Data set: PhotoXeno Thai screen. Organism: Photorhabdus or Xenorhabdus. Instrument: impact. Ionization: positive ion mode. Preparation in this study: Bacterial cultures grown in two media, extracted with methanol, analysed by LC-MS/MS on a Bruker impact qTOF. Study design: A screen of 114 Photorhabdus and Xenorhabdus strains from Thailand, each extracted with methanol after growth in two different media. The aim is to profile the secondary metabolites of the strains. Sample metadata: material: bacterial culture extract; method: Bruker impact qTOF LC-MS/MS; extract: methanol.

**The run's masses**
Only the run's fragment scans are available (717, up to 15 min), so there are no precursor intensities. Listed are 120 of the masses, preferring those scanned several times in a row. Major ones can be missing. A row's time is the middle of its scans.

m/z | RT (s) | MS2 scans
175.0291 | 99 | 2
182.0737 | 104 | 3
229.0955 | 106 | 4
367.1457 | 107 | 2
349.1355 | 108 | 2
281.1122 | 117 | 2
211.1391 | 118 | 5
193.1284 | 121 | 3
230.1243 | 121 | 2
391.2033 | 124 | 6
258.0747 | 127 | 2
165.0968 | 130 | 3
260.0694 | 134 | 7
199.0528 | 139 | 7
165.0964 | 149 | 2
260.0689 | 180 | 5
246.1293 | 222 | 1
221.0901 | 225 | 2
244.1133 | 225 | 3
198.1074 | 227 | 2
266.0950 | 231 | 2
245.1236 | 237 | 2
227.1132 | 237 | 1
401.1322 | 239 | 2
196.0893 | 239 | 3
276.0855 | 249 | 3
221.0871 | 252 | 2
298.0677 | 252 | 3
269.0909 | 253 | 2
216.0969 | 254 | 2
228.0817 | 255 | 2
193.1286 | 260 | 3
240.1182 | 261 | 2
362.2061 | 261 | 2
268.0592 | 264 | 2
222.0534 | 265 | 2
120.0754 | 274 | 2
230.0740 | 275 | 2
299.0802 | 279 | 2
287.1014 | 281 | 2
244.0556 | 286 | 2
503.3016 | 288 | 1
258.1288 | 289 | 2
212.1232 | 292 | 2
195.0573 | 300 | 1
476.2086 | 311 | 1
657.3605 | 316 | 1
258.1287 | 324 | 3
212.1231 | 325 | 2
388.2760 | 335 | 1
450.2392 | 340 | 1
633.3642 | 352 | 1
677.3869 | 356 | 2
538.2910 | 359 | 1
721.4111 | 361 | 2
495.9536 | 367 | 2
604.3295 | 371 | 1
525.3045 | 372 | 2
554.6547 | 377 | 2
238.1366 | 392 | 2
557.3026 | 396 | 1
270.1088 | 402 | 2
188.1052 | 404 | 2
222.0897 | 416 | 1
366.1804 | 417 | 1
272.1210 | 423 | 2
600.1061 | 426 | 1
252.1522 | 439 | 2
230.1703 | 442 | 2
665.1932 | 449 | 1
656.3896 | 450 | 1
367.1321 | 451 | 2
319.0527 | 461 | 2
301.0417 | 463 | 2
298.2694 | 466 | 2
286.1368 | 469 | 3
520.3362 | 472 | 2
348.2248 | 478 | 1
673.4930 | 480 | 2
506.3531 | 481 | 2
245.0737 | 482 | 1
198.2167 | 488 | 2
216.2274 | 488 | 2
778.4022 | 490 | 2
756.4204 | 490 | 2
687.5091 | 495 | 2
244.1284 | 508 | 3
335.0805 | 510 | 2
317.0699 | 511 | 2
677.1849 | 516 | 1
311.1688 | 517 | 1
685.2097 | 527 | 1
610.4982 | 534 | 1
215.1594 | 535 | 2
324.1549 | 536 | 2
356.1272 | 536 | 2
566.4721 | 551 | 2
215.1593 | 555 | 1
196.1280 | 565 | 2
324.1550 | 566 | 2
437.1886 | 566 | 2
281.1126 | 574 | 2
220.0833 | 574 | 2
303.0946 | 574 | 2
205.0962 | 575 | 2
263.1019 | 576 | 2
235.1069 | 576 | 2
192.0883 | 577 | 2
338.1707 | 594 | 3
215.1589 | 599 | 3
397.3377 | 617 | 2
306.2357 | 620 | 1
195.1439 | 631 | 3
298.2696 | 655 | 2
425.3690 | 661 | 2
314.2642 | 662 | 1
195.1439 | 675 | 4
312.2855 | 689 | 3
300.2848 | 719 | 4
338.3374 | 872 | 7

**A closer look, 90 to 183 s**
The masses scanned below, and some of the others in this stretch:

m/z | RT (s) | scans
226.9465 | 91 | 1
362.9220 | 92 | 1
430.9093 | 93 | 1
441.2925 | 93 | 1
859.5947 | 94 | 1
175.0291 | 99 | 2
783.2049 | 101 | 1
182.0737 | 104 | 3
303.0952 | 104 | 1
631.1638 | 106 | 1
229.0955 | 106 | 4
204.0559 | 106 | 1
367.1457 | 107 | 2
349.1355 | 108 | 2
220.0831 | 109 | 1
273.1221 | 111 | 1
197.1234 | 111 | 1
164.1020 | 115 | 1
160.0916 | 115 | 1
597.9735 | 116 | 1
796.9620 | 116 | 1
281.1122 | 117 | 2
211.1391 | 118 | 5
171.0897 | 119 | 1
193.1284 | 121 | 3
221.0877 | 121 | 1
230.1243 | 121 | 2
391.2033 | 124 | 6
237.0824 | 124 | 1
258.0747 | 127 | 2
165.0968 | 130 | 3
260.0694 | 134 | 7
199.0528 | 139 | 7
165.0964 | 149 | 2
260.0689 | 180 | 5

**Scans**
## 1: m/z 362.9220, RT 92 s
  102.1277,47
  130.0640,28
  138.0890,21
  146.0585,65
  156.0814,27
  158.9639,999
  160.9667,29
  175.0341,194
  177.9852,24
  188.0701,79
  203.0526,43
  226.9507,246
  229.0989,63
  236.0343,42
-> Reads as inorganic or metal-containing ion. A better scan would help confirm this.

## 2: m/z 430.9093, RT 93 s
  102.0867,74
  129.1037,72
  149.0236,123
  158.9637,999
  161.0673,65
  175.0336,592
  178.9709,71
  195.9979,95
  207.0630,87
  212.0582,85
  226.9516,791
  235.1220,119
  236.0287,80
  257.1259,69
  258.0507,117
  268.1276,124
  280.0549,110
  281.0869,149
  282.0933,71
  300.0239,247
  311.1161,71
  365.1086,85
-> Reads as inorganic or metal-containing ion. A better scan would help confirm this.

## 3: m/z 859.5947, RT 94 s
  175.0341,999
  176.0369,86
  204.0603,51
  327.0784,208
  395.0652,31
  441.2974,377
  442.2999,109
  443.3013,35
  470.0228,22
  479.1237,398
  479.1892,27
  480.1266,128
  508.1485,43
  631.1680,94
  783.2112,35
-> Ion formula C52H84NaO8+; adduct and structure open. A better scan would help confirm this.
Candidates for C26H42O4 [2M+Na]+, with the chance of each:
  Diisononyl phthalate, CC(C)CCCCCCOC(=O)c1ccccc1C(=O)OCCCCCCC(C)C 0.29
  Dinonyl phthalate, CCCCCCCCCOC(=O)c1ccccc1C(=O)OCCCCCCCCC 0.05
  bis(2-ethylheptyl) benzene-1,2-dicarboxylate, CCCCCC(CC)COC(=O)c1ccccc1C(=O)OCC(CC)CCCCC 0.04
  bis(2,6-dimethylheptyl) benzene-1,2-dicarboxylate, CC(C)CCCC(C)COC(=O)c1ccccc1C(=O)OCC(C)CCCC(C)C 0.04
  Di(2,6-dimethyl-4-heptyl) phthalate, CC(C)CC(CC(C)C)OC(=O)c1ccccc1C(=O)OC(CC(C)C)CC(C)C 0.03
  none of these 0.55
Peak formulas, by exact mass:
  175.0341 C8H8NaO3+

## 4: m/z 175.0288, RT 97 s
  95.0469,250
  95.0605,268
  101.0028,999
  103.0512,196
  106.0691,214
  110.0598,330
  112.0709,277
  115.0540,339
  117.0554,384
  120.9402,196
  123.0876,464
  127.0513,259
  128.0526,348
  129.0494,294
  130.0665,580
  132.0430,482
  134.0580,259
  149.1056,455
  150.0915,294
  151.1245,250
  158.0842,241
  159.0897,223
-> Low-mass fragments fit 115.0540 C9H7+, 95.0605 C5H7N2+.

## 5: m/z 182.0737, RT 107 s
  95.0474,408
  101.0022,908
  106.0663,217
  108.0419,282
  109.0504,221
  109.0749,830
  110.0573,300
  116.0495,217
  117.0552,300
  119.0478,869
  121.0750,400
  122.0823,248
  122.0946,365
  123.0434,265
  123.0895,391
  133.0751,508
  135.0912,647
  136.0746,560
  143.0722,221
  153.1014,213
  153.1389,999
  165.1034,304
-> Not annotated.

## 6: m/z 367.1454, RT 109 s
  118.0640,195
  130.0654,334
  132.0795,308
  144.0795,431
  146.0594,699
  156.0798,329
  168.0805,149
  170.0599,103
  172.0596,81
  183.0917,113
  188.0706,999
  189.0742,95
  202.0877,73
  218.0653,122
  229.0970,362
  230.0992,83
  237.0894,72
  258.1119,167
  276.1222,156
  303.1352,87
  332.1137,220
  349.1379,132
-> [M+H]+ of C17H22N2O7; best candidate, uncertain: 1-beta-D-Glucopyranosyl-L-tryptophan, NC(Cc1cn(C2OC(CO)C(O)C(O)C2O)c2ccccc12)C(=O)O. Likely class: Nucleoside and nucleotide analogues.
Candidates for C17H22N2O7 [M+H]+, with the chance of each:
  1-beta-D-Glucopyranosyl-L-tryptophan, NC(Cc1cn(C2OC(CO)C(O)C(O)C2O)c2ccccc12)C(=O)O 0.70
  Tryptophan 2-C-mannoside, NC(Cc1c(C2OC(CO)C(O)C(O)C2O)[nH]c2ccccc12)C(=O)O 0.09
  none of these 0.21
Peak formulas, by exact mass:
  349.1379 C17H21N2O6+ loss of H2O
  332.1137 C17H18NO6+ loss of H2O + NH3
  303.1352 C16H19N2O4+ loss of CH2O2 + H2O
  276.1222 C15H18NO4+ loss of C2H5NO3
  258.1119 C15H16NO3+
  237.0894 C16H13O2+
  229.0970 C13H13N2O2+
  218.0653 C8H12NO6+
  188.0706 C11H10NO2+
  183.0917 C12H11N2+
  172.0596 C7H10NO4+
  170.0599 C11H8NO+
  168.0805 C12H10N+
  156.0798 C11H10N+
  146.0594 C9H8NO+
  144.0795 C10H10N+
  132.0795 C9H10N+
  130.0654 C9H8N+
  118.0640 C8H8N+

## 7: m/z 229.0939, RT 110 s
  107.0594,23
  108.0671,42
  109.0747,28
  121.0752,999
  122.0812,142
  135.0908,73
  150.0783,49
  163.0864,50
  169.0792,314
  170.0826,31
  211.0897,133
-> Ion formula probably C13H13N2O2+.
Peak formulas, by exact mass:
  163.0864 C9H11N2O+ loss of C4H2O
  121.0752 C7H9N2+

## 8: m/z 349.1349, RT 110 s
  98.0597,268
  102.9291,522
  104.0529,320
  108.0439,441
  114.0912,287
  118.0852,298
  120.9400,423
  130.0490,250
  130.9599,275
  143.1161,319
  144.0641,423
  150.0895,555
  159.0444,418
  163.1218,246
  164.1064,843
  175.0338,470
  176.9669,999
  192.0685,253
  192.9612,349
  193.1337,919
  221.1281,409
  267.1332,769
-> Low-mass fragments fit 118.0852 C5H12NO2+.

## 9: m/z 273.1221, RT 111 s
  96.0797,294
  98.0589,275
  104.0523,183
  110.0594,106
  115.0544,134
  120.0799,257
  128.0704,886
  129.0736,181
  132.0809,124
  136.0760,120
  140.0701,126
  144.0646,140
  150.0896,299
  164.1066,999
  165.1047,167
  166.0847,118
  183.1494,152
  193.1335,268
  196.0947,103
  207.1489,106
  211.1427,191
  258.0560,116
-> Tentative formulas, best first: C15H17N2O3+, score 0.51. Top candidate: [M+H]+ of C15H16N2O3. Assuming C15H17N2O3+: assigned product ions: 196.0947 C10H14NO3+, 166.0847 C9H12NO2+, 164.1066 C10H14NO+, 150.0896 C9H12NO+, 144.0646 C6H10NO3+, 140.0701 C7H10NO2+, 136.0760 C8H10NO+, 132.0809 C9H10N+, 128.0704 C6H10NO2+, 120.0799 C8H10N+, 115.0544 C9H7+, 110.0594 C6H8NO+, 98.0589 C5H8NO+, 96.0797 C6H10N+.

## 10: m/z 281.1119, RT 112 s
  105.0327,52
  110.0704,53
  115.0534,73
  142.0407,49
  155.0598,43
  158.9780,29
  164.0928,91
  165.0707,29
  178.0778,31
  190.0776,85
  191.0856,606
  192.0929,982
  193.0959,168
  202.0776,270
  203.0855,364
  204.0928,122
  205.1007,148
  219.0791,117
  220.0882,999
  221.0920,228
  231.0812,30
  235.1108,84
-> Ion formula C13H17N2O5+; adduct and structure open. A better scan would help confirm this. Some main peaks are unassigned, so the spectrum may be mixed.

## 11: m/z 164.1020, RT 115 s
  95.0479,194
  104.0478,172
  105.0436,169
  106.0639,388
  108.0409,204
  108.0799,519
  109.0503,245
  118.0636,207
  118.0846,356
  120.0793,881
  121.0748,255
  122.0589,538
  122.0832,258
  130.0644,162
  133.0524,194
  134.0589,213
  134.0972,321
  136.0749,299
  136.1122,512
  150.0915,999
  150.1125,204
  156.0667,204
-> Mass differences fit C4H8 to 108.0409. Low-mass fragments fit 118.0846 C5H12NO2+.

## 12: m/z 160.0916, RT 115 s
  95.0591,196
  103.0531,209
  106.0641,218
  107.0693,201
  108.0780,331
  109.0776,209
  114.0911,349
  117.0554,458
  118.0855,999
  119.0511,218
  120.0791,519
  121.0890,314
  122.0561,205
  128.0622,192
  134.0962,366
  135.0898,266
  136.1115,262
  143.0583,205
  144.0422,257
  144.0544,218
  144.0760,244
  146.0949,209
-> Low-mass fragments fit 107.0693 C4H11O3+.

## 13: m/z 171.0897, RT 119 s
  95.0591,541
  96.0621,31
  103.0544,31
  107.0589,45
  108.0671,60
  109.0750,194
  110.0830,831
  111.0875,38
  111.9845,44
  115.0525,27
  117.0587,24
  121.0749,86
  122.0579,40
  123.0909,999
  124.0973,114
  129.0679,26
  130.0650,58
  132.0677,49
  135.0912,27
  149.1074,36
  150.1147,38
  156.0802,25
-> Tentative formulas, best first: C11H11N2+, score 0.68. Top candidate: [M+H]+ of C11H10N2. Assuming C11H11N2+: fragment formulas: 130.0650 C9H8N+, 121.0749 C7H9N2+, 107.0589 C6H7N2+, 95.0591 C5H7N2+.

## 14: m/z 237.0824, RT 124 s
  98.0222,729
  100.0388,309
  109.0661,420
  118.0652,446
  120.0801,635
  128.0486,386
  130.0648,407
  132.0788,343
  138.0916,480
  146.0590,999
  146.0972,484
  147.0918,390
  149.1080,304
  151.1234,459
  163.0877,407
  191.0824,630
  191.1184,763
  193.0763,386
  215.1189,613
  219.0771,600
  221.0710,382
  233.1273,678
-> Low-mass fragments fit 109.0661 C7H9O+.

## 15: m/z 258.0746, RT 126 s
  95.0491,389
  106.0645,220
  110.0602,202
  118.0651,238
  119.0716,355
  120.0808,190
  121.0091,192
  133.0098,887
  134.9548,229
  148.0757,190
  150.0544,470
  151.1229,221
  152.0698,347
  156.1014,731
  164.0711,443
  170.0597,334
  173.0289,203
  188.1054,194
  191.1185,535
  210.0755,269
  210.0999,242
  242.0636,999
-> Ion formula probably C12H13NNaO4+. Another ion of the same compound would help confirm this. Some main peaks are unassigned, so the spectrum may be mixed.

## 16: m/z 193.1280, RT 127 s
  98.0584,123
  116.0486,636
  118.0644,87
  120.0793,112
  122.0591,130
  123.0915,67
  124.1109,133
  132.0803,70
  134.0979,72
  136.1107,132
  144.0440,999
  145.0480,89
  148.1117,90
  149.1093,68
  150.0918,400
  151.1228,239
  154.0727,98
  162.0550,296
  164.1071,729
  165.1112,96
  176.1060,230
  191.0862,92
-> Unassigned.

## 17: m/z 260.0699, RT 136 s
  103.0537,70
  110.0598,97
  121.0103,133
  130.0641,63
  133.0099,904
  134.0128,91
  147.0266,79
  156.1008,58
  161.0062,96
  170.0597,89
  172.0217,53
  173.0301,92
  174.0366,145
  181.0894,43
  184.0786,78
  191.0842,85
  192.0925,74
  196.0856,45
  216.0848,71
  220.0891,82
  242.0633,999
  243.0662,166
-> Tentative formulas, best first: C14H14NO2S+, score 0.44; C8H15NNaO7+, score 0.39.

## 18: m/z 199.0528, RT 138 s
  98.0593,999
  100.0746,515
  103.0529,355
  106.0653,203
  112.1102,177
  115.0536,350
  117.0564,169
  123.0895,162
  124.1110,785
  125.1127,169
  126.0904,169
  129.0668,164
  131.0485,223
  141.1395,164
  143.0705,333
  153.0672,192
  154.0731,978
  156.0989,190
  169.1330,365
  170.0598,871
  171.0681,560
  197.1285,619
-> No confident match or formula.

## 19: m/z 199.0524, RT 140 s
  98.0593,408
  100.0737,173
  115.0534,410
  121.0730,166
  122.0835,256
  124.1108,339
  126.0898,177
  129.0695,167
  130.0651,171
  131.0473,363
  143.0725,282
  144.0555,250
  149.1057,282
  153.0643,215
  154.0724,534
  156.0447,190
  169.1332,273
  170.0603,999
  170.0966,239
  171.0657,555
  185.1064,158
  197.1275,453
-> No annotation.

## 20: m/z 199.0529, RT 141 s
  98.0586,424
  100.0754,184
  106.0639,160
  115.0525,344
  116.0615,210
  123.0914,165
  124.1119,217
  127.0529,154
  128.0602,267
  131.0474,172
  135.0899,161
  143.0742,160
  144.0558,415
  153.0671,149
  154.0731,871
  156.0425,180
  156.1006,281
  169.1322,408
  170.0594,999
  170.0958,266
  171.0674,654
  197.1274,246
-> Not annotated.

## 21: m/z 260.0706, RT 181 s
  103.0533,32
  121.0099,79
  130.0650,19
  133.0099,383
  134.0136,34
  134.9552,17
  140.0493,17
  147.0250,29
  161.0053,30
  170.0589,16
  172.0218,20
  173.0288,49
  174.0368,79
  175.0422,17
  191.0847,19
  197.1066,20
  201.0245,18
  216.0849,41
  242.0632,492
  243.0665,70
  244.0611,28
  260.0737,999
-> Tentative formulas, best first: C14H14NO2S+, score 0.53. Top candidate: [M+H]+ of C14H13NO2S. Assuming C14H14NO2S+: assigned product ions: 242.0632 C14H12NOS+, 216.0849 C13H14NS+, 174.0368 C10H8NS+, 172.0218 C10H6NS+, 161.0053 C9H5OS+, 147.0250 C9H7S+, 133.0099 C8H5S+, 121.0099 C7H5S+, 103.0533 C8H7+.

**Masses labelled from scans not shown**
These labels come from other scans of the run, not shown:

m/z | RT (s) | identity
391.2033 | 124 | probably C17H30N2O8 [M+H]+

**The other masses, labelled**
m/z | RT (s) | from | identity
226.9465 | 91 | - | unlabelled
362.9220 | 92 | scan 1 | probably an inorganic or metal-containing ion
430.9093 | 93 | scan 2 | probably an inorganic or metal-containing ion
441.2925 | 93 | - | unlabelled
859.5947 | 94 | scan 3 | probably C52H84NaO8+
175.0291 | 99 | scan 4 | unlabelled
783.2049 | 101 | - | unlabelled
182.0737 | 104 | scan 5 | unlabelled
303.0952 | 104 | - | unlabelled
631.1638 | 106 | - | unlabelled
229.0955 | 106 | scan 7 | tentatively C13H13N2O2+
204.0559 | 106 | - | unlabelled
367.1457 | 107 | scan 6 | tentatively 1-beta-D-Glucopyranosyl-L-tryptophan, C17H22N2O7 [M+H]+
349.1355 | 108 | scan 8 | unlabelled
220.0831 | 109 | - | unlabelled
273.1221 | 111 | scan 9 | unlabelled
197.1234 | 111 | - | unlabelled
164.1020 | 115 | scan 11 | unlabelled
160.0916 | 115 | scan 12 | unlabelled
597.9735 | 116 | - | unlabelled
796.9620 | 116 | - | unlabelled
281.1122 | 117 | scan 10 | probably C13H17N2O5+ (the spectrum may be mixed)
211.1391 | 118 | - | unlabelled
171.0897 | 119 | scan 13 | unlabelled
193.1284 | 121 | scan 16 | unlabelled
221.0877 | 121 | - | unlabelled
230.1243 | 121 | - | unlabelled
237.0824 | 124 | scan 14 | unlabelled
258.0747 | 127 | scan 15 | tentatively C12H13NNaO4+ (the spectrum may be mixed)
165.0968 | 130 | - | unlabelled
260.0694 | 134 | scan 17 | unlabelled
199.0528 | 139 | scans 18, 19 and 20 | unlabelled
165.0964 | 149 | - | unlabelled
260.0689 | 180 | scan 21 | unlabelled